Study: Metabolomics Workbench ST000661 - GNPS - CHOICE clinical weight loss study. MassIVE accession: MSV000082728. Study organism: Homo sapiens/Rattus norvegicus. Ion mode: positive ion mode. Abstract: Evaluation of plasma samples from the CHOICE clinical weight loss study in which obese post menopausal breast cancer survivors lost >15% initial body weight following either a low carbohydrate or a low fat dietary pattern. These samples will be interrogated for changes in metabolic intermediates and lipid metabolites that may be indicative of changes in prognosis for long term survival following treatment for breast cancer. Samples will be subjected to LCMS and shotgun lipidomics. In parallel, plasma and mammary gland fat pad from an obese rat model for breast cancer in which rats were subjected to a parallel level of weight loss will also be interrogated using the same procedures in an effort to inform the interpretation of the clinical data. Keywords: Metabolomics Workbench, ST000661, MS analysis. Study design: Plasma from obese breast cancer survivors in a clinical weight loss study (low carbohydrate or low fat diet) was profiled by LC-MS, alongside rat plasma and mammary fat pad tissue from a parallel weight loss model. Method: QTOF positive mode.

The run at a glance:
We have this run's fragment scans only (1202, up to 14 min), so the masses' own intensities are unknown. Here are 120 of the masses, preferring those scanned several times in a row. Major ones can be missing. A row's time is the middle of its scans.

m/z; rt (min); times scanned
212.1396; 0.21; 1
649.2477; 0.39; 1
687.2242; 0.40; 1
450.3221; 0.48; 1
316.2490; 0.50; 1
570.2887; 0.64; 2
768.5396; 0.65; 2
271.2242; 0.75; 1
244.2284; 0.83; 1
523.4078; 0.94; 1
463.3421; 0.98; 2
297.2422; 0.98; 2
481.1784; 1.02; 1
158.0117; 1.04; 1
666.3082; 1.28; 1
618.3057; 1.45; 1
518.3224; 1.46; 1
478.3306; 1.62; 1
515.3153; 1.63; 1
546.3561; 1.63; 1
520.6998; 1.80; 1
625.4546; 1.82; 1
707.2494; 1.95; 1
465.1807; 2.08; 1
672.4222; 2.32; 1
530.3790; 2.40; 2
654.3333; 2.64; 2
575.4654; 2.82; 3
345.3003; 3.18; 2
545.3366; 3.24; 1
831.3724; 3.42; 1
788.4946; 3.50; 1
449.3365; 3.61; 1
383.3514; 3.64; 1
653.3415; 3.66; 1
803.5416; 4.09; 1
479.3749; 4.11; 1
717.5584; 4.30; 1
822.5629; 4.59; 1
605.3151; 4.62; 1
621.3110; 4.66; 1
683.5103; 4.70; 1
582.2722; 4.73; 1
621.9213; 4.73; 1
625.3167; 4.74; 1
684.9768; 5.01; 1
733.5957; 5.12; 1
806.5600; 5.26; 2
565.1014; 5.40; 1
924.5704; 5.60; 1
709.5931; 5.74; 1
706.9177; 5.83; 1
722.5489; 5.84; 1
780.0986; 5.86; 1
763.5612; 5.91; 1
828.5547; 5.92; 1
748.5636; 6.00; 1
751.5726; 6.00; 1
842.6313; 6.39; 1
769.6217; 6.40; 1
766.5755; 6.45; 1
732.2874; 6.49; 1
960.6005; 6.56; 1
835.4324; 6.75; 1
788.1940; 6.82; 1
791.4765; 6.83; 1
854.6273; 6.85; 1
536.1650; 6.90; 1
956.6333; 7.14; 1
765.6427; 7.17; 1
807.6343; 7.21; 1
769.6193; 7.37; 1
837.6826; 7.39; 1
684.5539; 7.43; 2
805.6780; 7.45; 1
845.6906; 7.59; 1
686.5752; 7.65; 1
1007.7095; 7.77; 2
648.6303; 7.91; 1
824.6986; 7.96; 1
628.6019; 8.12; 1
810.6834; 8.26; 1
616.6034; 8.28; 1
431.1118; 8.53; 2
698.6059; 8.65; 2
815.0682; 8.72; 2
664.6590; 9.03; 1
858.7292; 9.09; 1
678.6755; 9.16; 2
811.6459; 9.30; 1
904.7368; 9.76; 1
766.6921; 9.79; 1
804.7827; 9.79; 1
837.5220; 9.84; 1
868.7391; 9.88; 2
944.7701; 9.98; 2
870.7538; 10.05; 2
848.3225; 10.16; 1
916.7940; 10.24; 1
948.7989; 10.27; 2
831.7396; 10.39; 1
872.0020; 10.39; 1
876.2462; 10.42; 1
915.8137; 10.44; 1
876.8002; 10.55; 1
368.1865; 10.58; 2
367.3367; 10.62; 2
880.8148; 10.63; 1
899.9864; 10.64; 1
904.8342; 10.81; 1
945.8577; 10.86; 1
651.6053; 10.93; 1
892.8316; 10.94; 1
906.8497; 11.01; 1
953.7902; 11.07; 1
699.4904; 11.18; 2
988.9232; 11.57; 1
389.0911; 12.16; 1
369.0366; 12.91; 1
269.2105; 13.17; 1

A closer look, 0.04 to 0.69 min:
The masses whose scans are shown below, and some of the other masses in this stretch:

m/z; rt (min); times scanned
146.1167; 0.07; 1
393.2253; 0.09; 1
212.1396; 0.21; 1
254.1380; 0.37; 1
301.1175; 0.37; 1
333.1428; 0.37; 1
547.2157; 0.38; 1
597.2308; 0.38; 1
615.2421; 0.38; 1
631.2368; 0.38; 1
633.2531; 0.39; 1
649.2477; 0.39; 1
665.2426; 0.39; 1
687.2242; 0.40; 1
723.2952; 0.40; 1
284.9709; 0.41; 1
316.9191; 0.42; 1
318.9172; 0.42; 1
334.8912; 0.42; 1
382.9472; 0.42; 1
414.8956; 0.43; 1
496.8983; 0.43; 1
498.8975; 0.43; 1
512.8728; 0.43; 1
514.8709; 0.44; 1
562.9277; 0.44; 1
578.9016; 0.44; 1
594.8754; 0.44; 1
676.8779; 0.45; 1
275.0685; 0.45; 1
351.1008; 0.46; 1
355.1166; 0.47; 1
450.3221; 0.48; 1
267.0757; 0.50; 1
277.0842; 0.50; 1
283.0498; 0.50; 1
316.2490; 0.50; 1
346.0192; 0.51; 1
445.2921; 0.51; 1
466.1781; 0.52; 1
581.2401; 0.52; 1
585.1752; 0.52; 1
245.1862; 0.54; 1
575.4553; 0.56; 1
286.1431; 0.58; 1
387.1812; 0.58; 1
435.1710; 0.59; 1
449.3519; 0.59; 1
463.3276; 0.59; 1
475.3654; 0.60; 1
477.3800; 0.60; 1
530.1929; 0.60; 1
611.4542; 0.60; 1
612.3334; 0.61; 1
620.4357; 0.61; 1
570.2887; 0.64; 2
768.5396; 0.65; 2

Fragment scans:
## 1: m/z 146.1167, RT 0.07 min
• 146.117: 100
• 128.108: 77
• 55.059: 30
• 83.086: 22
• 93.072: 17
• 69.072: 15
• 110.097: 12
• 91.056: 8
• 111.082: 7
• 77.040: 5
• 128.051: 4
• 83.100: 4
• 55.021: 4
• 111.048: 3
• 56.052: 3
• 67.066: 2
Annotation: Small ions: 128.108 C7H14NO+, 83.086 C6H11+. No confident formula. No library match.

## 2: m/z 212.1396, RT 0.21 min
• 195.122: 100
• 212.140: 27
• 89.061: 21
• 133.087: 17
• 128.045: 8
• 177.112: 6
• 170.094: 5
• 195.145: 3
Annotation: Small ions: 133.087 C6H13O3+, 89.061 C4H9O2+. No confident formula. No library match.

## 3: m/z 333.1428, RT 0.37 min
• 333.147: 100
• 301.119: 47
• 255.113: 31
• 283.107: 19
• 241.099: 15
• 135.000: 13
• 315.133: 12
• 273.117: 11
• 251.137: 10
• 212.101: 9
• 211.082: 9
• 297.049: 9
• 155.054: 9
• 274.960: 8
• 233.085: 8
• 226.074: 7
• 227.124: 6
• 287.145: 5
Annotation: Best ion formula, uncertain: C17H21N2O5+. A better scan would help confirm this. Estimated probability 0.68.
Peak formulas, by exact mass:
226.074 = C13H10N2O2+•
233.085 = C16H11NO+•
241.099 = C14H13N2O2+ (loss of C3H8O3)
255.113 = C15H15N2O2+ (loss of C2H6O3)
283.107 = C16H15N2O3+
301.119 = C16H17N2O4+ (loss of CH4O)
315.133 = C17H19N2O4+ (loss of H2O)
333.147 = C17H21N2O5+ (precursor)

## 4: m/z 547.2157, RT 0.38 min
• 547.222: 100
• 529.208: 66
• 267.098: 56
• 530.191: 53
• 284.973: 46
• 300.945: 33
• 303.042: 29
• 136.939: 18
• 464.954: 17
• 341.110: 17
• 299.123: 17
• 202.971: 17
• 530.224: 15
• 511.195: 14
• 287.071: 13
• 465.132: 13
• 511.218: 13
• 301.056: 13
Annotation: Best ion formula, uncertain: C29H31N4O7+. A better scan would help confirm this. Estimated probability 0.73.
Peak formulas, by exact mass:
267.098 = C12H15N2O5+
287.071 = C19H11O3+
299.123 = C13H19N2O6+
301.056 = C13H9N4O5+
341.110 = C13H17N4O7+
465.132 = C27H19N3O5+•
529.208 = C29H29N4O6+ (loss of H2O)
530.191 = C29H28N3O7+ (loss of NH3)
547.222 = C29H31N4O7+ (precursor)

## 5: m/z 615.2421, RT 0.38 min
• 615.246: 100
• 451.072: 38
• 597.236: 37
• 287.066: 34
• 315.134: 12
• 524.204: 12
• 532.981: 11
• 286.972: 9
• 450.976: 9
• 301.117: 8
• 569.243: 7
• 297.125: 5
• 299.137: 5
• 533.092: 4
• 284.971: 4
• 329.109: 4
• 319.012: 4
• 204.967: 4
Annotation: Ion C33H35N4O8+, likely [M+H]+ of C33H34N4O8; structure open. A better scan would help confirm this. Estimated probability 0.78.
Peak formulas, by exact mass:
287.066 = C14H11N2O5+
297.125 = C17H17N2O3+
301.117 = C16H17N2O4+
315.134 = C17H19N2O4+
569.243 = C32H33N4O6+ (loss of CH2O2)
597.236 = C33H33N4O7+ (loss of H2O)
615.246 = C33H35N4O8+ (precursor)

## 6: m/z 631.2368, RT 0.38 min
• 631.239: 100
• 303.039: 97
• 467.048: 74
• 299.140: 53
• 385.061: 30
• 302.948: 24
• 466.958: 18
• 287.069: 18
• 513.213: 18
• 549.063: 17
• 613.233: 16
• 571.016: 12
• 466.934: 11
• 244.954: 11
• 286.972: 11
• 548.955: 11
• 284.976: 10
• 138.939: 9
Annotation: Best ion formula, uncertain: C33H35N4O9+. A better scan would help confirm this.

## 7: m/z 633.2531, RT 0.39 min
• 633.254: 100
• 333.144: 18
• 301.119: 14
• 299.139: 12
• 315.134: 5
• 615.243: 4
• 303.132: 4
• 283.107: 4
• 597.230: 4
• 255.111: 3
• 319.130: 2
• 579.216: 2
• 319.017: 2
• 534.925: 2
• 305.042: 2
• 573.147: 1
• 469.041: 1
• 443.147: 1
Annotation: Ion C33H37N4O9+, likely [M+H]+ of C33H36N4O9; structure open. Estimated probability 0.90. Likely class: Tetrapyrroles and derivatives.
Peak formulas, by exact mass:
283.107 = C16H15N2O3+
299.139 = C17H19N2O3+
301.119 = C16H17N2O4+
305.042 = C13H9N2O7+
315.134 = C17H19N2O4+
319.130 = C16H19N2O5+
333.144 = C17H21N2O5+
443.147 = C22H23N2O8+
615.243 = C33H35N4O8+ (loss of H2O)
633.254 = C33H37N4O9+ (precursor)

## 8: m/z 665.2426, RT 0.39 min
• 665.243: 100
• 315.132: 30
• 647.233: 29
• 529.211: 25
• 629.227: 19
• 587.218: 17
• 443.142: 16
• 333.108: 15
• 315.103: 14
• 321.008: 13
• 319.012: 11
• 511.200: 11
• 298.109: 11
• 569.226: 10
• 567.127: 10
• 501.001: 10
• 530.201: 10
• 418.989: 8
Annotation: Losses from the precursor: H2O to 647.233. No confident formula. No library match.

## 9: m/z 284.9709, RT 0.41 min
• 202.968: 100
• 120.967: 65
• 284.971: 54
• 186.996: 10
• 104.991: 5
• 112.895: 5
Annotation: Reads as inorganic or metal-containing ion. Estimated probability 0.80.

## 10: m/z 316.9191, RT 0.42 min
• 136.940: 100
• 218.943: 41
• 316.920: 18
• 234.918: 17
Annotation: Probably not a sample metabolite as such: salt cluster ion, C4H9O8PNaK2+. Estimated probability 0.97.

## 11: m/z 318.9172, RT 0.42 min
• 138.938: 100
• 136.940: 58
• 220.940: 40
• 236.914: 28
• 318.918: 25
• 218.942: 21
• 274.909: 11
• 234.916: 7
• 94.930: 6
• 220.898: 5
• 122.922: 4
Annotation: Reads as inorganic or metal-containing ion. Estimated probability 0.80.

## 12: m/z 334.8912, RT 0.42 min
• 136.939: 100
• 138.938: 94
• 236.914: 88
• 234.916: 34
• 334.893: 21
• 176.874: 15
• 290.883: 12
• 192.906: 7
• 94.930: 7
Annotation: Reads as inorganic or metal-containing ion. Estimated probability 0.80.

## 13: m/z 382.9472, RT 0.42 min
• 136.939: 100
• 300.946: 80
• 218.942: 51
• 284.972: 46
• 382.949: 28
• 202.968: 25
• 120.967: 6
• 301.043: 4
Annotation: Reads as inorganic or metal-containing ion. Estimated probability 0.80.

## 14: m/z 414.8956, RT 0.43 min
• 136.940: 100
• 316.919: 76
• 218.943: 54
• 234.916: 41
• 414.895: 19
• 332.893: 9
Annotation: Reads as inorganic or metal-containing ion. Estimated probability 0.80.

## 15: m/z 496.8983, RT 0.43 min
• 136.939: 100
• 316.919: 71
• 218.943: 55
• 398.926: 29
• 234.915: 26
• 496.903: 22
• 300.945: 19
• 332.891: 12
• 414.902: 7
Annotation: Reads as inorganic or metal-containing ion. Estimated probability 0.80.

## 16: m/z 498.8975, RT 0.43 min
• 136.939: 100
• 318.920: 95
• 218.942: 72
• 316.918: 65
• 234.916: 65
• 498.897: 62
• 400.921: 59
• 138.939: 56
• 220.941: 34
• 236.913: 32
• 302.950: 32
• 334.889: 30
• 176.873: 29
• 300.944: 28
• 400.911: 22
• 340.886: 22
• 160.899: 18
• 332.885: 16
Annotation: Reads as salt cluster ion. Estimated probability 0.80.

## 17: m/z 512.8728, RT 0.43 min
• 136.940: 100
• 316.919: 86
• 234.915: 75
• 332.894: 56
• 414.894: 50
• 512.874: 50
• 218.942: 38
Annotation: Reads as inorganic or metal-containing ion. Estimated probability 0.80.

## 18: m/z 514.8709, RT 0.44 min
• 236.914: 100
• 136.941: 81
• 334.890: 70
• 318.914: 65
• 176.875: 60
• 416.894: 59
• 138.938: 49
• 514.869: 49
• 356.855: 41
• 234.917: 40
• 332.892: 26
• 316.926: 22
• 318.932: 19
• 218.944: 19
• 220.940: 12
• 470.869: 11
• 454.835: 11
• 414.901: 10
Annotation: Reads as inorganic or metal-containing ion. Estimated probability 0.80.

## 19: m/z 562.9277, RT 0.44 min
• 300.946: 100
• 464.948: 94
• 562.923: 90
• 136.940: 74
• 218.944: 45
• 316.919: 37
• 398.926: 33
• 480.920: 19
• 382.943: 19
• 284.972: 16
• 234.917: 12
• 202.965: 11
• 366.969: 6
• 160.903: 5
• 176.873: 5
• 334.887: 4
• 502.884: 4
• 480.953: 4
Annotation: Reads as inorganic or metal-containing ion. Estimated probability 0.80.

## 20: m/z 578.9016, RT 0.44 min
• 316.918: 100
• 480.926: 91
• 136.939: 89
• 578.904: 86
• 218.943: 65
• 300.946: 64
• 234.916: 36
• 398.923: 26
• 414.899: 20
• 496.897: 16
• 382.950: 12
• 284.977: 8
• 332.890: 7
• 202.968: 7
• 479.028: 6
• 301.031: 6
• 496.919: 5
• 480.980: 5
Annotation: Reads as inorganic or metal-containing ion. Estimated probability 0.80.

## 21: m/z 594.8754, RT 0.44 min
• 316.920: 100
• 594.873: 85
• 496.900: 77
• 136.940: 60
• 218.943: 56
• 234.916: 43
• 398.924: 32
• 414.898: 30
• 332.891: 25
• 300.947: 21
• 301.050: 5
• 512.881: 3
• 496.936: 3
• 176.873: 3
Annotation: Reads as inorganic or metal-containing ion. Estimated probability 0.80.

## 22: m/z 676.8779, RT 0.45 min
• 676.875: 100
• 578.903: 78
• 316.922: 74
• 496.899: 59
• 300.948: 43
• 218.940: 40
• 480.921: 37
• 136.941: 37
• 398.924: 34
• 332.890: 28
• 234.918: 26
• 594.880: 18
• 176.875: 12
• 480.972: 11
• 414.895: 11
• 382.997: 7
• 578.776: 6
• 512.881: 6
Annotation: Reads as inorganic or metal-containing ion. Estimated probability 0.80.

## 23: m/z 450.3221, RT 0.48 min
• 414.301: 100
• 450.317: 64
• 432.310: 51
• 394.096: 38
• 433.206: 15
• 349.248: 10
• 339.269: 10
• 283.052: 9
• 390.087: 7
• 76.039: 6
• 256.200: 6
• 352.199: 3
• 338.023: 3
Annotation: Losses from the precursor: 2 H2O to 414.301. Small ions: 76.039 C2H6NO2+. No confident formula. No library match.

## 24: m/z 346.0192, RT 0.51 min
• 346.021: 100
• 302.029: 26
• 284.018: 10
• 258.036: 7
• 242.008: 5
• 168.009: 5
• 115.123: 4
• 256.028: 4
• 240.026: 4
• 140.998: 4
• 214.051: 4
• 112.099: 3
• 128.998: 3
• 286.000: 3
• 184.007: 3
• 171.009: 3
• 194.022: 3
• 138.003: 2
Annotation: Reads as metal adduct ion. Estimated probability 0.65.

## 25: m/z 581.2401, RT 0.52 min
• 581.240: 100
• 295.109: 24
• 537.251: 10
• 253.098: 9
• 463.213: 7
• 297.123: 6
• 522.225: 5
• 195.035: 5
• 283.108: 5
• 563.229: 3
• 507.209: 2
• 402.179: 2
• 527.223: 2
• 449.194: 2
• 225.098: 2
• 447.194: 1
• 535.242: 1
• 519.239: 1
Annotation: Ion C33H33N4O6+, likely [M+H]+ of C33H32N4O6; structure open. Estimated probability 0.72. Likely class: Tetrapyrroles and derivatives.
Peak formulas, by exact mass:
225.098 = C9H13N4O3+
253.098 = C15H13N2O2+
283.108 = C16H15N2O3+
295.109 = C17H15N2O3+
297.123 = C17H17N2O3+
449.194 = C27H29O6+
519.239 = C32H31N4O3+ (loss of CH2O3)
537.251 = C32H33N4O4+ (loss of CO2)
563.229 = C33H31N4O5+ (loss of H2O)
581.240 = C33H33N4O6+ (precursor)

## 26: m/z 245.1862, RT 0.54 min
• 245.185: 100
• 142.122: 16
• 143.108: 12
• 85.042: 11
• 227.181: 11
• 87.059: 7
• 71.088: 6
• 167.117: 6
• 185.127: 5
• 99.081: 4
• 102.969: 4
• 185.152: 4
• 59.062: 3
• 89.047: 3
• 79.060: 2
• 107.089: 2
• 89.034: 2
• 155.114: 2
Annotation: Best ion formula, uncertain: C12H25N2O3+.

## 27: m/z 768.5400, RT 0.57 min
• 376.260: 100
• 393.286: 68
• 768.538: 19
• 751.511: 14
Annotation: Best ion formula, uncertain: C42H70N7O6+. This ion alone may not settle the call. Estimated probability 0.68.
Peak formulas, by exact mass:
376.260 = C21H34N3O3+
393.286 = C21H37N4O3+
751.511 = C42H67N6O6+ (loss of NH3)
768.538 = C42H70N7O6+ (precursor)

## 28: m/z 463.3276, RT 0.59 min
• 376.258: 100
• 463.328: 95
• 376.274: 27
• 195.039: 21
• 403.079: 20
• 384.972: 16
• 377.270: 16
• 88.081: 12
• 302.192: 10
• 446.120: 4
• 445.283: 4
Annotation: Candidate ion formulas, none certain: C25H43N4O4+ 0.12. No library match.

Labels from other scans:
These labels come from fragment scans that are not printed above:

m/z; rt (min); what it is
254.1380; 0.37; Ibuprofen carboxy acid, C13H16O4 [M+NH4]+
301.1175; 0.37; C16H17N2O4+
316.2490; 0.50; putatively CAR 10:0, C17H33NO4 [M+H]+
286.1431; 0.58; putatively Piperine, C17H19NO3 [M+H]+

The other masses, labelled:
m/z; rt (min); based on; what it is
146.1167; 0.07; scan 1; not assigned
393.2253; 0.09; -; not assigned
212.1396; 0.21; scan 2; not assigned
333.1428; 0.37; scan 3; tentatively C17H21N2O5+
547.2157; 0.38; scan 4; tentatively C29H31N4O7+
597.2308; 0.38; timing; probably [M+H-2H2O]+ of the molecule that gives 633.2531 (C33H36N4O9)
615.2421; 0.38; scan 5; probably C33H34N4O8 [M+H]+
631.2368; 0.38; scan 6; tentatively C33H35N4O9+
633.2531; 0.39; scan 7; probably C33H36N4O9 [M+H]+
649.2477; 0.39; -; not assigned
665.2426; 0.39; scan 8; not assigned
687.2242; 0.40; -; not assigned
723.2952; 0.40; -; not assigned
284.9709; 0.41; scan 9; probably an inorganic or metal-containing ion
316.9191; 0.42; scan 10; probably a salt cluster ion
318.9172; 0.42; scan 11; probably an inorganic or metal-containing ion
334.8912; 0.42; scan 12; probably an inorganic or metal-containing ion
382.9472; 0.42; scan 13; probably an inorganic or metal-containing ion
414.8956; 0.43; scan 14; probably an inorganic or metal-containing ion
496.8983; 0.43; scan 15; probably an inorganic or metal-containing ion
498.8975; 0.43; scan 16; probably a salt cluster ion
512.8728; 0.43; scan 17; probably an inorganic or metal-containing ion
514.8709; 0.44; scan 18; probably an inorganic or metal-containing ion
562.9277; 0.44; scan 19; probably an inorganic or metal-containing ion
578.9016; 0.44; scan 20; probably an inorganic or metal-containing ion
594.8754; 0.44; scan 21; probably an inorganic or metal-containing ion
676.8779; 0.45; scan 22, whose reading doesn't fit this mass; not assigned
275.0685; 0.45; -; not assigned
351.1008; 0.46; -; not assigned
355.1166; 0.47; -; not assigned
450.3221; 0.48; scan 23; not assigned
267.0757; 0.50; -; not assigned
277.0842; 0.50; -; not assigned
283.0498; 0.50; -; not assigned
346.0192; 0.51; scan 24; probably a metal adduct ion
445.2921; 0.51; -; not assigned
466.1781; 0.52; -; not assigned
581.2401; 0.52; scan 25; probably C33H32N4O6 [M+H]+
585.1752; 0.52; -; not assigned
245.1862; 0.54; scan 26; tentatively C12H25N2O3+
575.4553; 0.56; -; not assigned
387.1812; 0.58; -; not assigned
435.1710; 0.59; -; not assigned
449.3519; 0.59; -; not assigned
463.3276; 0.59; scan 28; not assigned
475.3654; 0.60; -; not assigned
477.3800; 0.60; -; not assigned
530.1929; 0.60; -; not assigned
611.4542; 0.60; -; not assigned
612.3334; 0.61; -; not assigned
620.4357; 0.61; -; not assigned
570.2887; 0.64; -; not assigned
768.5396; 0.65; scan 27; tentatively C42H70N7O6+

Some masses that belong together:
- At 0.39 min, 2 masses probably come from one molecule, C33H36N4O9: 633.2531 [M+H]+ and 597.2308 [M+H-2H2O]+.